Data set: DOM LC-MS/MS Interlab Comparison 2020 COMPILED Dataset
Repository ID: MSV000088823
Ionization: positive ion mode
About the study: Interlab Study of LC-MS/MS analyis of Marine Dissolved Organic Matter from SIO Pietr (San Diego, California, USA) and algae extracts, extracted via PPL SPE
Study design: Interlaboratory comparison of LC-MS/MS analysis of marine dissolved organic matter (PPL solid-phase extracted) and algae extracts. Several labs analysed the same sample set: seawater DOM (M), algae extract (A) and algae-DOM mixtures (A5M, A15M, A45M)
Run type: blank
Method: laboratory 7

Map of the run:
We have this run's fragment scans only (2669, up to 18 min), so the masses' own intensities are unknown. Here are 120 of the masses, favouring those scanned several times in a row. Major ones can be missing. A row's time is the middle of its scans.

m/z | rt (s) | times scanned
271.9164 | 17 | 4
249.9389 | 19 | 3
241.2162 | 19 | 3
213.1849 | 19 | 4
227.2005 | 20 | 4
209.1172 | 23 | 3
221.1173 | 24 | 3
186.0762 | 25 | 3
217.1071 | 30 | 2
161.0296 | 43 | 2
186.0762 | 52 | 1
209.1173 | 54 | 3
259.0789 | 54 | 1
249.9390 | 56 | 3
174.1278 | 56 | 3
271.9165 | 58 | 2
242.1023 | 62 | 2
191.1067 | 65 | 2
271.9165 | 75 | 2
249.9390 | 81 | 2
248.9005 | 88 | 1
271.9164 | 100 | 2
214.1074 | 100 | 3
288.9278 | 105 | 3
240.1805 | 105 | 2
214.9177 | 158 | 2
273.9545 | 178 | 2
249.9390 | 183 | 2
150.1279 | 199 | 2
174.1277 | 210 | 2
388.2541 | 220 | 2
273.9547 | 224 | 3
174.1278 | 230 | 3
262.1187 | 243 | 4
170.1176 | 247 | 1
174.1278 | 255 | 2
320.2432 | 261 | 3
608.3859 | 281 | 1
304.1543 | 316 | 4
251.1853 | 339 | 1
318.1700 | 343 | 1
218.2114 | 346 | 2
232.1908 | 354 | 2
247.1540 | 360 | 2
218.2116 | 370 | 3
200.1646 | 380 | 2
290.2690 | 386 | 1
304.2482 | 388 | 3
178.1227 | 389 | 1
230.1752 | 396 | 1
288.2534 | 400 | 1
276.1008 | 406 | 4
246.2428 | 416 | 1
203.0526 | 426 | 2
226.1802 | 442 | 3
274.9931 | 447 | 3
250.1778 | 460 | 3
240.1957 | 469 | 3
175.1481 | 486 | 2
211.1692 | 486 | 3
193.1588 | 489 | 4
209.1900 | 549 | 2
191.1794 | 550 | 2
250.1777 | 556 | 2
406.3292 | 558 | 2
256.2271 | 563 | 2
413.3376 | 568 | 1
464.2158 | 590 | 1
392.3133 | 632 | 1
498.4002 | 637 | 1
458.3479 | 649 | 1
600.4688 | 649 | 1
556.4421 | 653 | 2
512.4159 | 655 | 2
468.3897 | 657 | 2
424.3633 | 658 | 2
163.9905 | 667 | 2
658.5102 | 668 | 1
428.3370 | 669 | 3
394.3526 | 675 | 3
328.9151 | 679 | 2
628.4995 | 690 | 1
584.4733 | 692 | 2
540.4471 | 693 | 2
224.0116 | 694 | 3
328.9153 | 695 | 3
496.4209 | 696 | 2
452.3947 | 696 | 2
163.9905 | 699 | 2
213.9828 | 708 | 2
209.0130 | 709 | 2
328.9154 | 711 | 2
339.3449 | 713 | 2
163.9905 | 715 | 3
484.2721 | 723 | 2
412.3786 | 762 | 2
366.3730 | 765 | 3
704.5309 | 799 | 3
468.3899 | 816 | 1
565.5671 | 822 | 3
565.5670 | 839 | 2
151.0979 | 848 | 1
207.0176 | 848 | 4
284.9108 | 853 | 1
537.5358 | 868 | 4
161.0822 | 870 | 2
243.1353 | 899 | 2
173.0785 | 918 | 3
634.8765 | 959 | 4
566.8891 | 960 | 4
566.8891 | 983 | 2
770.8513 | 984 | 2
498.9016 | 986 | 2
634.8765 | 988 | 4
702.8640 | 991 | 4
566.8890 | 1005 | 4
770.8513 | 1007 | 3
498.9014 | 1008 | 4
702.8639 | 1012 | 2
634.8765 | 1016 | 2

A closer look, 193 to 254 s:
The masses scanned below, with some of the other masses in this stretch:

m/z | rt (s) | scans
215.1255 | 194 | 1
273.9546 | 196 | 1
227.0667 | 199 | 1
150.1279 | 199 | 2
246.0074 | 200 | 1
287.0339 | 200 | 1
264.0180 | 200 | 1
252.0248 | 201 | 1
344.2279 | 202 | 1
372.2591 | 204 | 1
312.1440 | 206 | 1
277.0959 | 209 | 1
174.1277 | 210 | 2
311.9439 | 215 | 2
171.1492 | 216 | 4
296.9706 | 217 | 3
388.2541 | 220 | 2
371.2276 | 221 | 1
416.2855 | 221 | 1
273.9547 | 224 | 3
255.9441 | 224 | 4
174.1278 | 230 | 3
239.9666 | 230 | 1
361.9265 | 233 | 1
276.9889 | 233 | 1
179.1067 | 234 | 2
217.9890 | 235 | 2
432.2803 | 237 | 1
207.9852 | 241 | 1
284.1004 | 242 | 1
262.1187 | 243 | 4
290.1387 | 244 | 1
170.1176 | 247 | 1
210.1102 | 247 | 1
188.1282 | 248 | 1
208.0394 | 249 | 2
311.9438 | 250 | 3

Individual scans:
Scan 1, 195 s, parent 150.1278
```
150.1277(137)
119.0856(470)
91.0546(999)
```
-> The ion is C10H16N+. Likely class: Benzene and substituted derivatives.
Assigned peaks: 150.1277: precursor | 119.0856: C9H11+ (CH5N lost) | 91.0546: C7H7+ (C3H9N lost)

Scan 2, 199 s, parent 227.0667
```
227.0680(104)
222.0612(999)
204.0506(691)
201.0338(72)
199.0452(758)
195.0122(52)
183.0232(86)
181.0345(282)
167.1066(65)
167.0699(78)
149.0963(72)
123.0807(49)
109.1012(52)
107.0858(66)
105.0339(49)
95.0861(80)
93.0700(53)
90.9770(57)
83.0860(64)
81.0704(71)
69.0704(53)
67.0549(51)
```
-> By mass alone: 107.0858 C8H11+, 93.0700 C7H9+, 83.0860 C6H11+, 81.0704 C6H9+, 69.0704 C5H9+. Formula: undetermined. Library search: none.

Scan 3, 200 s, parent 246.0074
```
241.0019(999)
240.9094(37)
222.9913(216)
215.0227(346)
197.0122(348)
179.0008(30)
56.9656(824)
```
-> Reads as calcium adduct ion (CaC10H8NO4+).

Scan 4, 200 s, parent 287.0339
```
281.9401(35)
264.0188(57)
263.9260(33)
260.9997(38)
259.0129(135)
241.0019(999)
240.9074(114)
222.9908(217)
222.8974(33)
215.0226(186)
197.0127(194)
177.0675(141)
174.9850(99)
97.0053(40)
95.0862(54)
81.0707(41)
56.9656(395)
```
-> Reads as metal adduct ion.

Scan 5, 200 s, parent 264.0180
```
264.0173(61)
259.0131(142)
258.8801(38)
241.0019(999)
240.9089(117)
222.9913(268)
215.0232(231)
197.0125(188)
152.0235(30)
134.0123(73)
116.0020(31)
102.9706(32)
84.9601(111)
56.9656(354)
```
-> Reads as calcium adduct ion (CaC10H10NO5+).

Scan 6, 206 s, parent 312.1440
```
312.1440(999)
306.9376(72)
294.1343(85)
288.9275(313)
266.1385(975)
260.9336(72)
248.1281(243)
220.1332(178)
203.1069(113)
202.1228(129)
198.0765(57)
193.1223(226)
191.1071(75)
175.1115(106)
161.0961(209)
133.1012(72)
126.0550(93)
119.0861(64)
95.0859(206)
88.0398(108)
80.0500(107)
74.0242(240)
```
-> Tentatively Domoic acid, CC(=CC=CC(C)C(=O)O)C1CNC(C(=O)O)C1CC(=O)O (C15H21NO6, [M+H]+). Likely class: Carboxylic acids and derivatives.
Structure candidates for C15H21NO6 [M+H]+, most likely first: 0.55 Domoic acid, CC(=CC=CC(C)C(=O)O)C1CNC(C(=O)O)C1CC(=O)O | 0.45 none of these
Assigned peaks: 312.1440: precursor | 294.1343: C15H20NO5+ (H2O lost) | 266.1385: C14H20NO4+ (CH2O2 lost) | 248.1281: C14H18NO3+ (CH2O2 + H2O lost) | 220.1332: C13H18NO2+ (C2H4O4 lost) | 203.1069: C13H15O2+ | 202.1228: C13H16NO+ | 198.0765: C9H12NO4+ | 193.1223: C12H17O2+ | 191.1071: C12H15O2+ | 175.1115: C12H15O+ | 161.0961: C11H13O+ | 133.1012: C10H13+ | 126.0550: C6H8NO2+ | 119.0861: C9H11+ | 95.0859: C7H11+ | 88.0398: C3H6NO2+ | 80.0500: C5H6N+ | 74.0242: C2H4NO2+

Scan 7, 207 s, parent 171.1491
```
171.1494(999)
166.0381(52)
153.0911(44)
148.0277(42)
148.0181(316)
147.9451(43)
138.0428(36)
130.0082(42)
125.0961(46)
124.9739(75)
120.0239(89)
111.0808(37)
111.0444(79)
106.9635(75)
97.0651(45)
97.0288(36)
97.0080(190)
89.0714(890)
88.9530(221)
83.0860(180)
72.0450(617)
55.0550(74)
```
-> Tentatively 3-Cyclohexyl-1,1-dimethylurea, CN(C)C(=O)NC1CCCCC1 (C9H18N2O, [M+H]+).
Structure candidates for C9H18N2O [M+H]+, most likely first: 0.50 3-Cyclohexyl-1,1-dimethylurea, CN(C)C(=O)NC1CCCCC1 | 0.50 none of these
Assigned peaks: 171.1494: precursor | 125.0961: C8H13O+ (CH6N2 lost) | 111.0808: C7H11O+ (C2H8N2 lost) | 97.0651: C6H9O+ (C3H10N2 lost) | 89.0714: C3H9N2O+ (C6H10 lost) | 83.0860: C6H11+ (C3H8N2O lost) | 72.0450: C3H6NO+ (C6H13N lost) | 55.0550: C4H7+

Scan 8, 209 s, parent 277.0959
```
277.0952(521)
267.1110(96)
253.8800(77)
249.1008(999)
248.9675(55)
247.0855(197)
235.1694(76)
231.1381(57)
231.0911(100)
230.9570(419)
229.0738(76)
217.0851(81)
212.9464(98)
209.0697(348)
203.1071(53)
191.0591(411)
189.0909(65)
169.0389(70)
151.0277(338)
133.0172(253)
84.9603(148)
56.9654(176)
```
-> Reads as calcium adduct ion (CaC11H20NO3Na+).

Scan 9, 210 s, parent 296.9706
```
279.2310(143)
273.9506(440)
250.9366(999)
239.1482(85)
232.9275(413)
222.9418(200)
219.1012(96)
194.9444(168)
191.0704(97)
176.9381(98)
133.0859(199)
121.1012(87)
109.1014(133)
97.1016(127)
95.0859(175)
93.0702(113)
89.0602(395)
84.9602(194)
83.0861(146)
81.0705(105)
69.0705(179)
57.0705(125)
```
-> Reads as inorganic or metal-containing ion.

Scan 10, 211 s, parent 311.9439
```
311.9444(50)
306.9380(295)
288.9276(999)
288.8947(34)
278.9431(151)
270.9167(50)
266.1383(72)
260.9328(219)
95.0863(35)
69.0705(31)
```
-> Reads as inorganic or metal-containing ion.

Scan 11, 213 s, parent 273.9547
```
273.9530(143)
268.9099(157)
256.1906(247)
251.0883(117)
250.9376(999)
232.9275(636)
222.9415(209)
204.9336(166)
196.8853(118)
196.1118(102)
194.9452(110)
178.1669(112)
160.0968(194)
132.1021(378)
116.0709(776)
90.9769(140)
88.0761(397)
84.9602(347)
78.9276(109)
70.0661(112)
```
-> Formula: undetermined. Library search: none.

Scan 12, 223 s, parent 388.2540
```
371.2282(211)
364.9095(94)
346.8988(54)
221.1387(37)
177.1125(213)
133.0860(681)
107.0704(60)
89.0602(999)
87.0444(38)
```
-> [M+NH4]+ of C16H34O9, probably Octaethylene glycol, OCCOCCOCCOCCOCCOCCOCCOCCO. Likely class: Organooxygen compounds.
Structure candidates for C16H34O9 [M+NH4]+, most likely first: 0.89 Octaethylene glycol, OCCOCCOCCOCCOCCOCCOCCOCCO | 0.11 none of these
Assigned peaks: 371.2282: C16H35O9+ (NH3 lost) | 177.1125: C8H17O4+ from *CCOCCOCCOCCO | 133.0860: C6H13O3+ from *CCOCCOCCO | 107.0704: C4H11O3+ from *OCCOCCO | 89.0602: C4H9O2+ from *CCOCCO

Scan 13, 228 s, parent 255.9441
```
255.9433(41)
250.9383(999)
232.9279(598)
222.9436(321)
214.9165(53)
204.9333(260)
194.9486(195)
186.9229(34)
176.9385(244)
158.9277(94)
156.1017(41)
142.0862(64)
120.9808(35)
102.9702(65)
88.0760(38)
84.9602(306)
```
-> Reads as inorganic or metal-containing ion.

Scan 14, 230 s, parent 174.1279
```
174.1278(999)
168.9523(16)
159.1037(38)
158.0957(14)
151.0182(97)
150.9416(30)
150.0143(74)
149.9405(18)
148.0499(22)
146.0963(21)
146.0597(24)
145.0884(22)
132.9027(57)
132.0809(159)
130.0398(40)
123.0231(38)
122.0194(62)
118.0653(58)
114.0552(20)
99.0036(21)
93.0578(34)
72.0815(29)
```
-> C12H16N+; most likely C12H15N as [M+H]+. No structure assigned.

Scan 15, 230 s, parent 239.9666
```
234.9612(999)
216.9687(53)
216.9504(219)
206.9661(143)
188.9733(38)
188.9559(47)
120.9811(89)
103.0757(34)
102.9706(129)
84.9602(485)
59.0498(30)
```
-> Reads as inorganic or metal-containing ion.

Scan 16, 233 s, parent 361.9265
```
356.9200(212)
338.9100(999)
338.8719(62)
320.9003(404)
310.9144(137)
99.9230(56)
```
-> Reads as inorganic or metal-containing ion.

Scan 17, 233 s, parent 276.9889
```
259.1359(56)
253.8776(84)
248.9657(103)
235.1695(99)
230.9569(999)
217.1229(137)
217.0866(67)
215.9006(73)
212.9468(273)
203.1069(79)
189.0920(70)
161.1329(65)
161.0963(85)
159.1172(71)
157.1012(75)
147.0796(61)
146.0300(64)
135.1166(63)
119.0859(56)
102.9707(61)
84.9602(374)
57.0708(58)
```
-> Reads as inorganic or metal-containing ion.

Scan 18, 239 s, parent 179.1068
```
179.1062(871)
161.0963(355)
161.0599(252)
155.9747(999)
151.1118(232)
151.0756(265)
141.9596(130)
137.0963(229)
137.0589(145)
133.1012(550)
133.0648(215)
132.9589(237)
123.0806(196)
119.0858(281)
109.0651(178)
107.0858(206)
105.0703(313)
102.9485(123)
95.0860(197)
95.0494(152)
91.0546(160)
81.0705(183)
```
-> The ion is C11H15O2+.
Assigned peaks: 179.1062: precursor | 161.0963: C11H13O+ (H2O lost) | 151.1118: C10H15O+ (CO lost) | 151.0756: C9H11O2+ (C2H4 lost) | 137.0963: C9H13O+ (C2H2O lost) | 133.1012: C10H13+ (CH2O2 lost) | 133.0648: C9H9O+ (C2H6O lost) | 123.0806: C8H11O+ (C3H4O lost) | 119.0858: C9H11+ (C2H4O2 lost) | 109.0651: C7H9O+ (C4H6O lost) | 107.0858: C8H11+ (C3H4O2 lost) | 105.0703: C8H9+ (C3H6O2 lost) | 95.0860: C7H11+ (C4H4O2 lost) | 95.0494: C6H7O+ (C5H8O lost) | 91.0546: C7H7+ (C4H8O2 lost) | 81.0705: C6H9+ (C5H6O2 lost)

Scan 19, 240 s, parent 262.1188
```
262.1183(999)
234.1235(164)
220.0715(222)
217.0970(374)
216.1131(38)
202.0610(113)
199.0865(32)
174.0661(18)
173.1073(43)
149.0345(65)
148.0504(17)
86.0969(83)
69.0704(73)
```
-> [M+H]+ of C13H15N3O3, probably Imazapyr, CC(C)C1(C)NC(c2ncccc2C(=O)O)=NC1=O. Likely class: Carboxylic acids and derivatives.
Structure candidates for C13H15N3O3 [M+H]+, most likely first: 0.86 Imazapyr, CC(C)C1(C)NC(c2ncccc2C(=O)O)=NC1=O | 0.14 none of these
Assigned peaks: 262.1183: precursor | 234.1235: C12H16N3O2+ (CO lost) | 220.0715: C10H10N3O3+ (C3H6 lost) | 217.0970: C12H13N2O2+ (CH3NO lost) | 216.1131: C12H14N3O+ (CH2O2 lost) | 202.0610: C10H8N3O2+ (C3H8O lost) | 199.0865: C12H11N2O+ (CH5NO2 lost) | 174.0661: C9H8N3O+ (C4H8O2 lost) | 173.1073: C11H13N2+ (C2H3NO3 lost) | 149.0345: C7H5N2O2+ | 148.0504: C7H6N3O+ | 86.0969: C5H12N+ | 69.0704: C5H9+

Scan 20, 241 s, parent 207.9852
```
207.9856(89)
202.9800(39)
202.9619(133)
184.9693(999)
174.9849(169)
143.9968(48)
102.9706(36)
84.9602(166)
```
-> Reads as inorganic or metal-containing ion.

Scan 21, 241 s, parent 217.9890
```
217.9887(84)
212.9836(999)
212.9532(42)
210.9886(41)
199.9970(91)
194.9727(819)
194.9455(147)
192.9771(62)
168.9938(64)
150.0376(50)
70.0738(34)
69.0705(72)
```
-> Reads as inorganic or metal-containing ion.

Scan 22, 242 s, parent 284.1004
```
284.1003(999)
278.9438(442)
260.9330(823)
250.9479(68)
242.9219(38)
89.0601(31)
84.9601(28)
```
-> Comes out with scan 19, and together they fit one molecule, C13H15N3O3, as [M+H]+ there and [M+Na]+ here. That would make the ion C13H15N3NaO3+.

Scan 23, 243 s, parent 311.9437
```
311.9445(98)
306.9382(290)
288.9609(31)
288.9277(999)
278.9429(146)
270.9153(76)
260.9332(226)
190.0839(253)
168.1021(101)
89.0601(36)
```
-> Reads as inorganic or metal-containing ion.

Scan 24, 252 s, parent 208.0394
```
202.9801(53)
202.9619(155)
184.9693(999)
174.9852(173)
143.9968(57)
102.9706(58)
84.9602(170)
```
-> Reads as inorganic or metal-containing ion.

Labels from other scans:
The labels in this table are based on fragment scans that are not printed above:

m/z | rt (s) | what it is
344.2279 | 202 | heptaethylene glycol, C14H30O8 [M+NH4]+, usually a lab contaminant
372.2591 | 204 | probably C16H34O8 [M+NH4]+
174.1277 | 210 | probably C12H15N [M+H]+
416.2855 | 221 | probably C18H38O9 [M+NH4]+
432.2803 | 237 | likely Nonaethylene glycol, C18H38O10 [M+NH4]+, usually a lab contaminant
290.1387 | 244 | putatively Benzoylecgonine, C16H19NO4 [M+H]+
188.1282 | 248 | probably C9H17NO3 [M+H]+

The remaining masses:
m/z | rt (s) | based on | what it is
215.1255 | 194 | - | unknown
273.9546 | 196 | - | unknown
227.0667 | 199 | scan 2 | unknown
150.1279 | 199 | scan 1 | C10H16N+
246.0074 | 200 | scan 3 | probably a calcium adduct ion
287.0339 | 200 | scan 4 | probably a metal adduct ion
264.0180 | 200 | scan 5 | probably a calcium adduct ion
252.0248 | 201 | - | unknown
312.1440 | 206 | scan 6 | tentatively Domoic acid, C15H21NO6 [M+H]+
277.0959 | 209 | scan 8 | probably a calcium adduct ion
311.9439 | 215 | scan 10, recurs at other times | probably an inorganic or metal-containing ion (perhaps background, or a peak's tail)
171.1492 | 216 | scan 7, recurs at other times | tentatively 3-Cyclohexyl-1,1-dimethylurea, C9H18N2O [M+H]+ (perhaps background, or a peak's tail)
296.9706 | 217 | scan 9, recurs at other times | probably an inorganic or metal-containing ion (perhaps background, or a peak's tail)
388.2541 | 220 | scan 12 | likely Octaethylene glycol, C16H34O9 [M+NH4]+, usually a lab contaminant
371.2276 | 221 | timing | probably [M+H]+ of the molecule that gives 388.2541 (likely Octaethylene glycol), usually a lab contaminant
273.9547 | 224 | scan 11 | unknown
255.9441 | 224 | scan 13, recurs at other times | probably an inorganic or metal-containing ion (perhaps background, or a peak's tail)
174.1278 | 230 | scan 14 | probably C12H15N [M+H]+
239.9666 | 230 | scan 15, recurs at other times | probably an inorganic or metal-containing ion (perhaps background, or a peak's tail)
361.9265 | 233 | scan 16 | probably an inorganic or metal-containing ion
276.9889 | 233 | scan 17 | probably an inorganic or metal-containing ion
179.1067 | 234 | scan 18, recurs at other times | C11H15O2+ (perhaps background, or a peak's tail)
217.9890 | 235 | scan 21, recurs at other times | probably an inorganic or metal-containing ion (perhaps background, or a peak's tail)
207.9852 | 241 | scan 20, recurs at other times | probably an inorganic or metal-containing ion (perhaps background, or a peak's tail)
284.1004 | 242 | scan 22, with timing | probably [M+Na]+ of the molecule that gives 262.1187 (likely Imazapyr)
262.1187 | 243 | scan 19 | likely Imazapyr, C13H15N3O3 [M+H]+
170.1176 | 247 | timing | probably [M+H-H2O]+ of the molecule that gives 188.1282 (C9H17NO3)
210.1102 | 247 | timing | probably [M+Na]+ of the molecule that gives 188.1282 (C9H17NO3)
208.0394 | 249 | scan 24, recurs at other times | probably an inorganic or metal-containing ion (perhaps background, or a peak's tail)
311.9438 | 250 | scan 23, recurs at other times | probably an inorganic or metal-containing ion (perhaps background, or a peak's tail)

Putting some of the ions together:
- At 220 s, 2 masses probably come from one molecule, likely Octaethylene glycol (C16H34O9), usually a lab contaminant: 388.2541 [M+NH4]+ and 371.2276 [M+H]+.
- At 243 s, 2 masses probably come from one molecule, likely Imazapyr (C13H15N3O3): 262.1187 [M+H]+ and 284.1004 [M+Na]+.
- At 248 s, 3 masses probably come from one molecule, C9H17NO3: 188.1282 [M+H]+, 210.1102 [M+Na]+ and 170.1176 [M+H-H2O]+.